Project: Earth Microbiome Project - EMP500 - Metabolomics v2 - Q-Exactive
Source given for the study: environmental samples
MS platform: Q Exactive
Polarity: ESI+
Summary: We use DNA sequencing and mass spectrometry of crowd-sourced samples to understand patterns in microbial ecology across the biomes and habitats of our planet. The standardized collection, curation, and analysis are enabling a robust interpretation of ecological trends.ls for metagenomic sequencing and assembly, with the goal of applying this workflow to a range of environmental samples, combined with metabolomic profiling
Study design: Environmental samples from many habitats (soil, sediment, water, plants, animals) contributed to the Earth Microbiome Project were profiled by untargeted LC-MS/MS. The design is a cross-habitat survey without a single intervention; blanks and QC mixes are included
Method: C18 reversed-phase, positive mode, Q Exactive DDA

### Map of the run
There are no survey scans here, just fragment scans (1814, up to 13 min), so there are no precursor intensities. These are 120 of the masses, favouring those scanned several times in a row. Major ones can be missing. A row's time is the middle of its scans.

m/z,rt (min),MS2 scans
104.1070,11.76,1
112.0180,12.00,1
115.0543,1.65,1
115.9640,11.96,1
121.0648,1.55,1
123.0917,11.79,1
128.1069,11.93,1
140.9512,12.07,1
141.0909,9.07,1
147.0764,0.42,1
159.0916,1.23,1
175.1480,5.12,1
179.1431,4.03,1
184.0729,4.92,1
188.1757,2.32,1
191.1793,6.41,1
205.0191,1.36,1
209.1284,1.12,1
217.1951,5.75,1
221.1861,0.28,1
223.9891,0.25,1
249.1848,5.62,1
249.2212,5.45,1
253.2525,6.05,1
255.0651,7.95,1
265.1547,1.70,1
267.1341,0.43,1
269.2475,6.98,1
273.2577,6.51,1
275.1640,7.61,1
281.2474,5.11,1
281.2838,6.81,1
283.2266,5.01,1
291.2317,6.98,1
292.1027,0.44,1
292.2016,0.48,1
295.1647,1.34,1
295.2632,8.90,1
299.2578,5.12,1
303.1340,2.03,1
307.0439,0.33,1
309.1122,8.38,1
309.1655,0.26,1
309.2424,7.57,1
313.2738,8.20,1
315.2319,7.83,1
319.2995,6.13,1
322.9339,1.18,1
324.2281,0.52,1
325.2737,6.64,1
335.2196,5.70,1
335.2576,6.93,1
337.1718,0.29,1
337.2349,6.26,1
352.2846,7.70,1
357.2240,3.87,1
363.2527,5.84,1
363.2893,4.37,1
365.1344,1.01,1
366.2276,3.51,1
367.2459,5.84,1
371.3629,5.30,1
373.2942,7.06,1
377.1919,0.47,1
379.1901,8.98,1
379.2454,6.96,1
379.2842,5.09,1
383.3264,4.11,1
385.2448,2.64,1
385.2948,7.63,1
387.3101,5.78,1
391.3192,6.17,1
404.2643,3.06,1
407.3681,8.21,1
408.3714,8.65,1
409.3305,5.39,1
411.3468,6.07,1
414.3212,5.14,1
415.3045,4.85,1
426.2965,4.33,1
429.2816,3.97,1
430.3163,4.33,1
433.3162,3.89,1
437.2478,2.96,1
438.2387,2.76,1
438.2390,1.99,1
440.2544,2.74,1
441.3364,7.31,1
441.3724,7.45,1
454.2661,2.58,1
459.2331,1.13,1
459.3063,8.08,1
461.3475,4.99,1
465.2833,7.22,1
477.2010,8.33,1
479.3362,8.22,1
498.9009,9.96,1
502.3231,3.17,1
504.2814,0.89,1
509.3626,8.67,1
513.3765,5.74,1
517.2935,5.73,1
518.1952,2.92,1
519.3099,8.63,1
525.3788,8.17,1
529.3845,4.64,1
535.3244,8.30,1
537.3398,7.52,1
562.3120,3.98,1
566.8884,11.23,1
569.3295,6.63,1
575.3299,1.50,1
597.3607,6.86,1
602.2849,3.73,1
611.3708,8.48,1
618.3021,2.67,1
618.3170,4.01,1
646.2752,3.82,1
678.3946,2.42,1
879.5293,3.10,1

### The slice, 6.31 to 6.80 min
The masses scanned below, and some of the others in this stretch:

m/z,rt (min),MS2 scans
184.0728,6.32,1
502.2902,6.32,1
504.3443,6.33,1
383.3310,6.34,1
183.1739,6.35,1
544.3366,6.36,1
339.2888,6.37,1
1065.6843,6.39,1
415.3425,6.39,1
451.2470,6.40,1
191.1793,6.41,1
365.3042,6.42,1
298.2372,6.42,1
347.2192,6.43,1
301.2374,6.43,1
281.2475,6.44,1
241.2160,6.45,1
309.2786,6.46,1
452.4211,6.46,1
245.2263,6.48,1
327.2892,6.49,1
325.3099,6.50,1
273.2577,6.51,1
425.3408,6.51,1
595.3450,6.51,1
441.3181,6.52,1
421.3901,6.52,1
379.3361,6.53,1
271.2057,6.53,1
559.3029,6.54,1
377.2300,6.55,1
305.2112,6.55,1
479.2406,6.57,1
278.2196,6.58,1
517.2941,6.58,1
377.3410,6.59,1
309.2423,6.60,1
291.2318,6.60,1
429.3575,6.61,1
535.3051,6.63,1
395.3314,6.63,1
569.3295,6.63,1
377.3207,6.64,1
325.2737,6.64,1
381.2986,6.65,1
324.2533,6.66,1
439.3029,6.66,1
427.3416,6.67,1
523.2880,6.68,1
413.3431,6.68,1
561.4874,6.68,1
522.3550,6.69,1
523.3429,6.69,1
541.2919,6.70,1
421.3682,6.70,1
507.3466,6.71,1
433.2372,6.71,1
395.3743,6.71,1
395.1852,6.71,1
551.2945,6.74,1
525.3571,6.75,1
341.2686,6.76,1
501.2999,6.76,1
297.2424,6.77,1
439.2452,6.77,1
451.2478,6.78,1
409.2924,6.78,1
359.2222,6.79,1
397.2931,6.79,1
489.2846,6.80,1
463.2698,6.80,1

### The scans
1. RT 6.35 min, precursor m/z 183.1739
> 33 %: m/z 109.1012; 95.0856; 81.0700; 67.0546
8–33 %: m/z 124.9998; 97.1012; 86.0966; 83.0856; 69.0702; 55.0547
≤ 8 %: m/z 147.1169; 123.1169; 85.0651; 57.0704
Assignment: By mass alone: 123.1169 C9H15+, 109.1012 C8H13+, 97.1012 C7H13+, 95.0856 C7H11+, 85.0651 C5H9O+, 83.0856 C6H11+, 81.0700 C6H9+, 69.0702 C5H9+, 67.0546 C5H7+. No formula scored well. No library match.

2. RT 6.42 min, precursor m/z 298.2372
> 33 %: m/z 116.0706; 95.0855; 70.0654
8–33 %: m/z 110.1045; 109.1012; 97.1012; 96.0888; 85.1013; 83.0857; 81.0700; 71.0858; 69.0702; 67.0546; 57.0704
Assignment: C17H32NO3+; most likely C17H31NO3 as [M+H]+. No structure assigned. Confidence 0.90.
Peaks:
- 57.0704 = C4H9+
- 67.0546 = C5H7+
- 69.0702 = C5H9+
- 70.0654 = C4H8N+
- 71.0858 = C5H11+
- 81.0700 = C6H9+
- 83.0857 = C6H11+
- 85.1013 = C6H13+
- 95.0855 = C7H11+
- 97.1012 = C7H13+
- 109.1012 = C8H13+
- 116.0706 = C5H10NO2+

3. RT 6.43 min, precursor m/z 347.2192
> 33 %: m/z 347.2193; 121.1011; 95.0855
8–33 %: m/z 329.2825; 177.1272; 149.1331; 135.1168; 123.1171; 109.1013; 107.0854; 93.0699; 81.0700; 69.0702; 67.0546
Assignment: C19H32NaO4+; most likely C19H32O4 as [M+Na]+. No structure assigned. Confidence 0.79.
Peaks:
- 67.0546 = C5H7+
- 69.0702 = C5H9+
- 81.0700 = C6H9+
- 93.0699 = C7H9+
- 95.0855 = C7H11+
- 107.0854 = C8H11+
- 109.1013 = C8H13+
- 123.1171 = C9H15+
- 149.1331 = C11H17+
- 177.1272 = C12H17O+
- 347.2193 = precursor

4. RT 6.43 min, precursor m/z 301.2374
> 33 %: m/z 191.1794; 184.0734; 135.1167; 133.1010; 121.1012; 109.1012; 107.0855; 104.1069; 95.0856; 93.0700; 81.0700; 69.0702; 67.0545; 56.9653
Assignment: By mass alone: 109.1012 C8H13+, 95.0856 C7H11+, 93.0700 C7H9+, 81.0700 C6H9+, 69.0702 C5H9+, 67.0545 C5H7+. No formula scored well. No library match.

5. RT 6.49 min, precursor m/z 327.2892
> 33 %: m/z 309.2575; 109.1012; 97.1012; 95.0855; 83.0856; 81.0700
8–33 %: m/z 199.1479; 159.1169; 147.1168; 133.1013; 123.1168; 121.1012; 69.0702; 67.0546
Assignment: C20H39O3+; most likely C20H38O3 as [M+H]+. No structure assigned. Confidence 0.77.
Peaks:
- 67.0546 = C5H7+
- 69.0702 = C5H9+
- 81.0700 = C6H9+
- 83.0856 = C6H11+
- 95.0855 = C7H11+
- 97.1012 = C7H13+
- 109.1012 = C8H13+
- 123.1168 = C9H15+
- 133.1013 = C10H13+
- 147.1168 = C11H15+
- 159.1169 = C12H15+

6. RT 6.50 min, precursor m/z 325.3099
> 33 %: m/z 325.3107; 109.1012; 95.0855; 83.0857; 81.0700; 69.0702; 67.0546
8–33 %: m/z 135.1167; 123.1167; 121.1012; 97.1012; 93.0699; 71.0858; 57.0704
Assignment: Probably FA 21:1, C21H40O2, as [M+H]+. Confidence 0.80.
Peaks:
- 57.0704 = C4H9+
- 67.0546 = C5H7+
- 69.0702 = C5H9+
- 71.0858 = C5H11+
- 81.0700 = C6H9+
- 83.0857 = C6H11+
- 93.0699 = C7H9+
- 95.0855 = C7H11+
- 97.1012 = C7H13+
- 109.1012 = C8H13+
- 123.1167 = C9H15+
- 325.3107 = precursor

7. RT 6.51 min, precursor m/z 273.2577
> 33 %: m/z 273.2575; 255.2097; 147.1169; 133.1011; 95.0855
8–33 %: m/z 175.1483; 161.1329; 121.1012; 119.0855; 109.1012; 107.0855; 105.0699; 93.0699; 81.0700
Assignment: Composition C20H33+; not identified further. Confidence 1.00.
Peaks:
- 81.0700 = C6H9+
- 93.0699 = C7H9+
- 95.0855 = C7H11+
- 105.0699 = C8H9+
- 107.0855 = C8H11+
- 109.1012 = C8H13+
- 119.0855 = C9H11+
- 133.1011 = C10H13+
- 147.1169 = C11H15+
- 161.1329 = C12H17+
- 175.1483 = C13H19+
- 273.2575 = precursor

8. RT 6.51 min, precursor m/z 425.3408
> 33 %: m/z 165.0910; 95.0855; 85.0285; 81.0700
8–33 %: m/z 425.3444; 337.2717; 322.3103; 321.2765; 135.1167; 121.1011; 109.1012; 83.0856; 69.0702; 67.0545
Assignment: [M+H]+ of C29H44O2; a weak lead is alpha-Tocotrienol, CC(C)=CCCC(C)=CCCC(C)=CCCC1(C)CCc2c(C)c(O)c(C)c(C)c2O1 or something close to it. Confidence 0.52.
Peaks:
- 67.0545 = C5H7+
- 69.0702 = C5H9+
- 81.0700 = C6H9+
- 83.0856 = C6H11+
- 85.0285 = C4H5O2+
- 95.0855 = C7H11+
- 109.1012 = C8H13+
- 165.0910 = C10H13O2+
- 425.3444 = precursor
Ranked candidates for C29H44O2 [M+H]+:
- alpha-Tocotrienol, CC(C)=CCCC(C)=CCCC(C)=CCCC1(C)CCc2c(C)c(O)c(C)c(C)c2O1 24%
- C=C(CCC=C(C)CCC=C(C)CCC=C(C)C)CCc1c(C)c(O)c(C)c(C)c1O 6%
- C=CC(=C(C)CCC=C(C)CCCC(C)C)C1(C)CCc2c(C)c(O)c(C)c(C)c2O1 4%
- other 66%

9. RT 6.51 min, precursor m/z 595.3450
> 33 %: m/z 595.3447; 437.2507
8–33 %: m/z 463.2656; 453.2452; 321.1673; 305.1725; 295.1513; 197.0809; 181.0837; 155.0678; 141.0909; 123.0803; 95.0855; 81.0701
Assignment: By mass alone: 141.0909 C8H13O2+, 123.0803 C8H11O+, 95.0855 C7H11+, 81.0701 C6H9+. Formula candidates: C30H52NaO10+ 0.16. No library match.

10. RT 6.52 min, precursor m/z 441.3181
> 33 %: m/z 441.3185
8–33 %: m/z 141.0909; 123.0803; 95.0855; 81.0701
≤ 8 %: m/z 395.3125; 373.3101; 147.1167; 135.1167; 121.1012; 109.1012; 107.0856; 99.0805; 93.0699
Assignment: Losses from the precursor: CH2O2 to 395.3125. By mass alone: 147.1167 C11H15+, 141.0909 C8H13O2+, 123.0803 C8H11O+, 109.1012 C8H13+, 107.0856 C8H11+, 99.0805 C6H11O+, 95.0855 C7H11+, 93.0699 C7H9+, 81.0701 C6H9+. No formula scored well. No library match.

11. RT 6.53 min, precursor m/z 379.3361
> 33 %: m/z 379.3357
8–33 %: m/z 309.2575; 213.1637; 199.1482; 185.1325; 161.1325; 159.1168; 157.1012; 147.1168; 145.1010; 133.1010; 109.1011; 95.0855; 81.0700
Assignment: Tentative composition C28H43+. Confidence 0.74.
Peaks:
- 81.0700 = C6H9+
- 95.0855 = C7H11+
- 109.1011 = C8H13+
- 133.1010 = C10H13+
- 145.1010 = C11H13+
- 147.1168 = C11H15+
- 157.1012 = C12H13+
- 159.1168 = C12H15+
- 161.1325 = C12H17+
- 185.1325 = C14H17+
- 199.1482 = C15H19+
- 213.1637 = C16H21+
- 309.2575 = C23H33+
- 379.3357 = precursor

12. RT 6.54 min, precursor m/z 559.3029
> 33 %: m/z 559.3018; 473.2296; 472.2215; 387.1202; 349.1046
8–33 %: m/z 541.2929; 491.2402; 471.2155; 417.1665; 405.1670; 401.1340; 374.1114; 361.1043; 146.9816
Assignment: Tentative composition C33H44NaO6+. Confidence 0.76.
Peaks:
- 349.1046 = C19H18NaO5+
- 361.1043 = C20H18NaO5+
- 374.1114 = C21H19NaO5+•
- 387.1202 = C22H20NaO5+
- 405.1670 = C23H26NaO5+
- 417.1665 = C24H26NaO5+
- 471.2155 = C28H32NaO5+
- 472.2215 = C28H33NaO5+•
- 473.2296 = C28H34NaO5+
- 491.2402 = C28H36NaO6+
- 541.2929 = C33H42NaO5+
- 559.3018 = precursor

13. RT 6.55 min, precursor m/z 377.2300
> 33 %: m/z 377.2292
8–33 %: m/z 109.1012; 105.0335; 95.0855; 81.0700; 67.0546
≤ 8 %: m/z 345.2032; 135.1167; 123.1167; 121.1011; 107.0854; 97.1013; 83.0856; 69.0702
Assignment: Tentative composition C20H34NaO5+. Confidence 0.69.
Peaks:
- 67.0546 = C5H7+
- 69.0702 = C5H9+
- 81.0700 = C6H9+
- 83.0856 = C6H11+
- 95.0855 = C7H11+
- 97.1013 = C7H13+
- 105.0335 = C7H5O+
- 107.0854 = C8H11+
- 109.1012 = C8H13+
- 123.1167 = C9H15+
- 345.2032 = C19H30NaO4+
- 377.2292 = precursor

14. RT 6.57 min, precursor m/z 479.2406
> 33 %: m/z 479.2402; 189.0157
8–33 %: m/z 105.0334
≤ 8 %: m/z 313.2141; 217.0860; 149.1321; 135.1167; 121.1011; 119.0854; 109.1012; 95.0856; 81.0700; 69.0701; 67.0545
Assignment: C27H36NaO6+; most likely C27H36O6 as [M+Na]+. No structure assigned. Confidence 0.71.
Peaks:
- 81.0700 = C6H9+
- 95.0856 = C7H11+
- 105.0334 = C7H5O+
- 189.0157 = C8H6NaO4+
- 217.0860 = C13H13O3+
- 313.2141 = C19H30NaO2+
- 479.2402 = precursor

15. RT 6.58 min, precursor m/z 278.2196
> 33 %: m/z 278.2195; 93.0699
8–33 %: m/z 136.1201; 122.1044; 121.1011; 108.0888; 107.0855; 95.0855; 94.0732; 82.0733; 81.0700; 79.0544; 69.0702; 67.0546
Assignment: Composition C18H29O2+; not identified further. The selected precursor is its M+1 isotope peak. Confidence 0.98.

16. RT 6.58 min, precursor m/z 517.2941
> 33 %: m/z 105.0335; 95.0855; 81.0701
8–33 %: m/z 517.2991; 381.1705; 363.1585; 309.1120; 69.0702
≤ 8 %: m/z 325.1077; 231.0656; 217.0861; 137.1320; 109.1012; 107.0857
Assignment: C33H41O5+; most likely C33H40O5 as [M+H]+. No structure assigned. Confidence 0.80.
Peaks:
- 69.0702 = C5H9+
- 81.0701 = C6H9+
- 95.0855 = C7H11+
- 105.0335 = C7H5O+
- 107.0857 = C8H11+
- 109.1012 = C8H13+
- 137.1320 = C10H17+
- 217.0861 = C13H13O3+
- 231.0656 = C13H11O4+
- 309.1120 = C19H17O4+
- 325.1077 = C19H17O5+
- 363.1585 = C23H23O4+
- 381.1705 = C23H25O5+
- 517.2991 = precursor

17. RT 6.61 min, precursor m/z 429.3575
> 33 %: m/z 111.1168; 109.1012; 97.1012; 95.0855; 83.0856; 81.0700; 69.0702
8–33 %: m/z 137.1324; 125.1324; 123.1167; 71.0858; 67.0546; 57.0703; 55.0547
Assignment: Tentatively the lipid MG 22:1;O (C25H48O5, [M+H]+). Confidence 0.59.
Peaks:
- 55.0547 = C4H7+
- 57.0703 = C4H9+
- 67.0546 = C5H7+
- 69.0702 = C5H9+
- 71.0858 = C5H11+
- 81.0700 = C6H9+
- 83.0856 = C6H11+
- 95.0855 = C7H11+
- 97.1012 = C7H13+
- 109.1012 = C8H13+
- 111.1168 = C8H15+
- 123.1167 = C9H15+
- 125.1324 = C9H17+
- 137.1324 = C10H17+

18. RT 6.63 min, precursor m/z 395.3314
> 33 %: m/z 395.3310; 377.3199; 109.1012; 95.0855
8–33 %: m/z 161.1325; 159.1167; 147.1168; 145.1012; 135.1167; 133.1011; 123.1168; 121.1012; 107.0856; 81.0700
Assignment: Losses from the precursor: H2O to 377.3199. By mass alone: 161.1325 C12H17+, 159.1167 C12H15+, 147.1168 C11H15+, 145.1012 C11H13+, 133.1011 C10H13+, 123.1168 C9H15+, 109.1012 C8H13+, 107.0856 C8H11+, 95.0855 C7H11+, 81.0700 C6H9+. No formula scored well. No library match.

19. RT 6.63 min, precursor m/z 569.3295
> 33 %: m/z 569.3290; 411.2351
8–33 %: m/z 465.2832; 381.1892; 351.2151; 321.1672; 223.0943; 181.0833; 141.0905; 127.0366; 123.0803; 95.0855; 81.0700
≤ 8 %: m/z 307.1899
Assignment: Tentative composition C28H50NaO10+. The call may need more than this one scan. Confidence 0.63.
Peaks:
- 81.0700 = C6H9+
- 95.0855 = C7H11+
- 123.0803 = C8H11O+
- 127.0366 = C4H8NaO3+
- 141.0905 = C8H13O2+
- 181.0833 = C8H14NaO3+
- 223.0943 = C10H16NaO4+
- 307.1899 = C18H27O4+
- 321.1672 = C16H26NaO5+
- 351.2151 = C18H32NaO5+
- 381.1892 = C18H30NaO7+
- 411.2351 = C20H36NaO7+
- 569.3290 = precursor

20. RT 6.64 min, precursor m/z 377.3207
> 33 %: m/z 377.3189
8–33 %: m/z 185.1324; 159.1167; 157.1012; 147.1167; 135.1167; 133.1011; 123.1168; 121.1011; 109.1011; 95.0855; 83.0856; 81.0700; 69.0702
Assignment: Tentative composition C28H41+. A better scan would help confirm this. Confidence 0.64.
Peaks:
- 69.0702 = C5H9+
- 81.0700 = C6H9+
- 83.0856 = C6H11+
- 95.0855 = C7H11+
- 109.1011 = C8H13+
- 123.1168 = C9H15+
- 133.1011 = C10H13+
- 147.1167 = C11H15+
- 157.1012 = C12H13+
- 159.1167 = C12H15+
- 185.1324 = C14H17+
- 377.3189 = precursor
Ranked candidates for C28H44O2 [M+H-2H2O]+:
- 5,6-Epoxyergosterol, CC(C)C(C)C=CC(C)C1CCC2C3=CC4OC45CC(O)CCC5(C)C3CCC21C 11%
- other 89%

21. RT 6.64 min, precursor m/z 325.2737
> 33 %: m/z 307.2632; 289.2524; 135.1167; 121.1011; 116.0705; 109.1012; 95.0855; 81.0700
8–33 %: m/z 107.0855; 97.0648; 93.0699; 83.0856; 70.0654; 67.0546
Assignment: Losses from the precursor: H2O to 307.2632, 2 H2O to 289.2524. By mass alone: 116.0705 C5H10NO2+, 109.1012 C8H13+, 107.0855 C8H11+, 97.0648 C6H9O+, 95.0855 C7H11+, 93.0699 C7H9+, 83.0856 C6H11+, 81.0700 C6H9+, 70.0654 C4H8N+, 67.0546 C5H7+. No formula scored well. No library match.

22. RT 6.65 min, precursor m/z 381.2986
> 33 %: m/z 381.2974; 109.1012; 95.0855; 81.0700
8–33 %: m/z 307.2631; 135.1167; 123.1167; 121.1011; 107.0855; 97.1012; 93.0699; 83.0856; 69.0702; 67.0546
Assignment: By mass alone: 123.1167 C9H15+, 109.1012 C8H13+, 107.0855 C8H11+, 97.1012 C7H13+, 95.0855 C7H11+, 93.0699 C7H9+, 83.0856 C6H11+, 81.0700 C6H9+, 69.0702 C5H9+, 67.0546 C5H7+. No formula scored well. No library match.

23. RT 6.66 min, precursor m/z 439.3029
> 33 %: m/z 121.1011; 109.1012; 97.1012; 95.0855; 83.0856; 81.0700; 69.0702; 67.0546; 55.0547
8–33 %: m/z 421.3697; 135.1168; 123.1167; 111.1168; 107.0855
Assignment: By mass alone: 123.1167 C9H15+, 111.1168 C8H15+, 109.1012 C8H13+, 107.0855 C8H11+, 97.1012 C7H13+, 95.0855 C7H11+, 83.0856 C6H11+, 81.0700 C6H9+, 69.0702 C5H9+, 67.0546 C5H7+. Formula candidates: C29H43OS+ 0.11; C23H44NaO6+ 0.10. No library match.

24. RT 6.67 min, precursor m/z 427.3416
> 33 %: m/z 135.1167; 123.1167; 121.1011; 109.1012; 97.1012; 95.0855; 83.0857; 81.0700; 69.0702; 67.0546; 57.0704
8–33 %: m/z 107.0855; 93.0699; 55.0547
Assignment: Tentative composition C25H47O5+.
Peaks:
- 55.0547 = C4H7+
- 57.0704 = C4H9+
- 67.0546 = C5H7+
- 69.0702 = C5H9+
- 81.0700 = C6H9+
- 83.0857 = C6H11+
- 93.0699 = C7H9+
- 95.0855 = C7H11+
- 97.1012 = C7H13+
- 107.0855 = C8H11+
- 109.1012 = C8H13+
- 123.1167 = C9H15+

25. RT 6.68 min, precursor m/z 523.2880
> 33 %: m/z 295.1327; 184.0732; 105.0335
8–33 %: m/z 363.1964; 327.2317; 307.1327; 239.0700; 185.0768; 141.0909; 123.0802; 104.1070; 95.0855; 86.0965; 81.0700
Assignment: By mass alone: 141.0909 C8H13O2+, 123.0802 C8H11O+, 104.1070 C5H14NO+, 95.0855 C7H11+, 86.0965 C5H12N+, 81.0700 C6H9+. No formula scored well. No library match.

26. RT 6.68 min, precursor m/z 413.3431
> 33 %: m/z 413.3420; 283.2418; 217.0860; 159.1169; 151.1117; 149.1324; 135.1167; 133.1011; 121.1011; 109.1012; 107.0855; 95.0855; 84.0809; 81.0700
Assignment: By mass alone: 159.1169 C12H15+, 151.1117 C10H15O+, 149.1324 C11H17+, 133.1011 C10H13+, 109.1012 C8H13+, 107.0855 C8H11+, 95.0855 C7H11+, 84.0809 C5H10N+, 81.0700 C6H9+. No formula scored well. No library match.

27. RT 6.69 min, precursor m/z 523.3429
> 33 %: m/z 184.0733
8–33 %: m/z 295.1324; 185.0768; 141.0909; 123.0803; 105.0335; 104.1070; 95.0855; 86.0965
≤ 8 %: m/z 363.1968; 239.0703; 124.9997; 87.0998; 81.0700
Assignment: By mass alone: 141.0909 C8H13O2+, 123.0803 C8H11O+, 104.1070 C5H14NO+, 95.0855 C7H11+, 86.0965 C5H12N+, 81.0700 C6H9+. No formula scored well. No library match.

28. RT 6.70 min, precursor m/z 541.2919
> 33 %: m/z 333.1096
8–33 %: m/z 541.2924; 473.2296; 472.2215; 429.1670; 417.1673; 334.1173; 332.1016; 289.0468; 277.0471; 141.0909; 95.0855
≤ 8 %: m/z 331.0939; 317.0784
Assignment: C33H42NaO5+; most likely C33H42O5 as [M+Na]+. No structure assigned. This ion alone may not settle the call. Confidence 0.77.
Peaks:
- 95.0855 = C7H11+
- 141.0909 = C8H13O2+
- 277.0471 = C15H10NaO4+
- 289.0468 = C16H10NaO4+
- 317.0784 = C18H14NaO4+
- 331.0939 = C19H16NaO4+
- 333.1096 = C19H18NaO4+
- 417.1673 = C24H26NaO5+
- 429.1670 = C25H26NaO5+
- 473.2296 = C28H34NaO5+
- 541.2924 = precursor

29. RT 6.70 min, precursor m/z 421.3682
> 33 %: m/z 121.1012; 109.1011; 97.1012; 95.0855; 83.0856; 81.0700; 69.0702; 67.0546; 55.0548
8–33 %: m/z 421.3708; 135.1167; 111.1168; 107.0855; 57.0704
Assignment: Tentative composition C27H49O3+. Confidence 0.59.
Peaks:
- 55.0548 = C4H7+
- 57.0704 = C4H9+
- 67.0546 = C5H7+
- 69.0702 = C5H9+
- 81.0700 = C6H9+
- 83.0856 = C6H11+
- 95.0855 = C7H11+
- 97.1012 = C7H13+
- 107.0855 = C8H11+
- 109.1011 = C8H13+
- 111.1168 = C8H15+
- 421.3708 = precursor

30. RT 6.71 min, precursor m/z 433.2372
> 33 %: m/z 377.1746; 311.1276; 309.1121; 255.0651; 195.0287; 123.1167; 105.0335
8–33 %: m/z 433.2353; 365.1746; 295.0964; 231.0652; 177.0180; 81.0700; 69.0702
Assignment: Tentative composition C28H33O4+. Confidence 0.74.
Peaks:
- 69.0702 = C5H9+
- 81.0700 = C6H9+
- 105.0335 = C7H5O+
- 123.1167 = C9H15+
- 177.0180 = C9H5O4+
- 231.0652 = C13H11O4+
- 255.0651 = C15H11O4+
- 295.0964 = C18H15O4+
- 309.1121 = C19H17O4+
- 311.1276 = C19H19O4+
- 365.1746 = C23H25O4+
- 377.1746 = C24H25O4+
- 433.2353 = precursor

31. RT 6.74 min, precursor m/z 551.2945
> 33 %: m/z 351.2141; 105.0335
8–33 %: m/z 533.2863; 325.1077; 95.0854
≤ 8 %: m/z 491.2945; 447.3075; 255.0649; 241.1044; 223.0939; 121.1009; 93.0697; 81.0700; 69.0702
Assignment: By mass alone: 95.0854 C7H11+, 81.0700 C6H9+. No formula scored well. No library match.

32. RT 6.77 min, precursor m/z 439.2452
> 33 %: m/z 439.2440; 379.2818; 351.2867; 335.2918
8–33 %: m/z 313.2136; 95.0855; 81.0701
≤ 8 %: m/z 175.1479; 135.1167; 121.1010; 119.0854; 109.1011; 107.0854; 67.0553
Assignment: Composition C25H36NaO5+; not identified further. This ion alone may not settle the call.

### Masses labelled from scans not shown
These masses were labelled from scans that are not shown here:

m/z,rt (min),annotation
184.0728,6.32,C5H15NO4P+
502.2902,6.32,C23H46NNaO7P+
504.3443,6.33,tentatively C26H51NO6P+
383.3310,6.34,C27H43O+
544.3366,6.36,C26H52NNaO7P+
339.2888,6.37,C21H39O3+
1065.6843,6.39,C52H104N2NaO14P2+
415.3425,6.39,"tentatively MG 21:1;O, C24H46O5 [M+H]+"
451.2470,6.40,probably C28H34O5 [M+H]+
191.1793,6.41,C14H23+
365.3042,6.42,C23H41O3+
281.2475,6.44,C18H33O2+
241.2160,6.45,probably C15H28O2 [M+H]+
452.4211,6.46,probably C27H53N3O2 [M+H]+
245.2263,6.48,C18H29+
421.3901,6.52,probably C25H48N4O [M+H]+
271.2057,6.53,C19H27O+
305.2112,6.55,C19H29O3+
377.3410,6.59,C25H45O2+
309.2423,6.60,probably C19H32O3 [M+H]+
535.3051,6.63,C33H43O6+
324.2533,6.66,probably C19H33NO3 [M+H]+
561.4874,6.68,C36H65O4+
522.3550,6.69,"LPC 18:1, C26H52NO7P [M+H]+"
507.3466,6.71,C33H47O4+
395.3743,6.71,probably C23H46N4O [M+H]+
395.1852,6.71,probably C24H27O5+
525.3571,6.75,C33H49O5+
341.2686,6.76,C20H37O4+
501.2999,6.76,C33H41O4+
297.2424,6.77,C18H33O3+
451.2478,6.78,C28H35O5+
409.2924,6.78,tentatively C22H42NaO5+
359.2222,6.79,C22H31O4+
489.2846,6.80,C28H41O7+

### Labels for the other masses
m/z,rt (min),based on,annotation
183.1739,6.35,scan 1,unassigned
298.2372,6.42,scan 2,probably C17H31NO3 [M+H]+
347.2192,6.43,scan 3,probably C19H32O4 [M+Na]+
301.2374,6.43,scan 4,unassigned
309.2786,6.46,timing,probably [M+H-H2O]+ of the molecule that gives 327.2892 (C20H38O3)
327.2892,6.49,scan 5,probably C20H38O3 [M+H]+
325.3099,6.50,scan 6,"likely FA 21:1, C21H40O2 [M+H]+"
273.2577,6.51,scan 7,C20H33+
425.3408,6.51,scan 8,"tentatively alpha-Tocotrienol or an isomer, C29H44O2 [M+H]+"
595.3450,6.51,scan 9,unassigned
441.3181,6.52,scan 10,unassigned
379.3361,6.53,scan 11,tentatively C28H43+
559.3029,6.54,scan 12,tentatively C33H44NaO6+
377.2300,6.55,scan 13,tentatively C20H34NaO5+
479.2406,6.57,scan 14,probably C27H36O6 [M+Na]+
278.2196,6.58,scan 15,perhaps an isotope peak of C18H29O2+
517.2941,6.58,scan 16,probably C33H40O5 [M+H]+
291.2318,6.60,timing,probably [M+H-H2O]+ of the molecule that gives 309.2423 (C19H32O3)
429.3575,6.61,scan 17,"tentatively MG 22:1;O, C25H48O5 [M+H]+"
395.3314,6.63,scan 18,unassigned
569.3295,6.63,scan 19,tentatively C28H50NaO10+
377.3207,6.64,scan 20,tentatively C28H41+
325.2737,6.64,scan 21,unassigned
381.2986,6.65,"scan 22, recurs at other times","unassigned (perhaps background, or a peak's tail)"
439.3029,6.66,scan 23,unassigned
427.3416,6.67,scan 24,tentatively C25H47O5+
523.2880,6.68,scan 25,unassigned
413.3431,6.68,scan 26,unassigned
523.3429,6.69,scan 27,unassigned
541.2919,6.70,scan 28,probably C33H42O5 [M+Na]+
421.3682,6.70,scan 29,tentatively C27H49O3+
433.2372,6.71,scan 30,tentatively C28H33O4+
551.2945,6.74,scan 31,unassigned
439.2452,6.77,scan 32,probably C25H36NaO5+
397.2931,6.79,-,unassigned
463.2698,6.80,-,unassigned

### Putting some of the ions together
- At 6.49 min, 2 masses probably come from one molecule, C20H38O3: 327.2892 [M+H]+ and 309.2786 [M+H-H2O]+.
- At 6.60 min, 2 masses probably come from one molecule, C19H32O3: 309.2423 [M+H]+ and 291.2318 [M+H-H2O]+.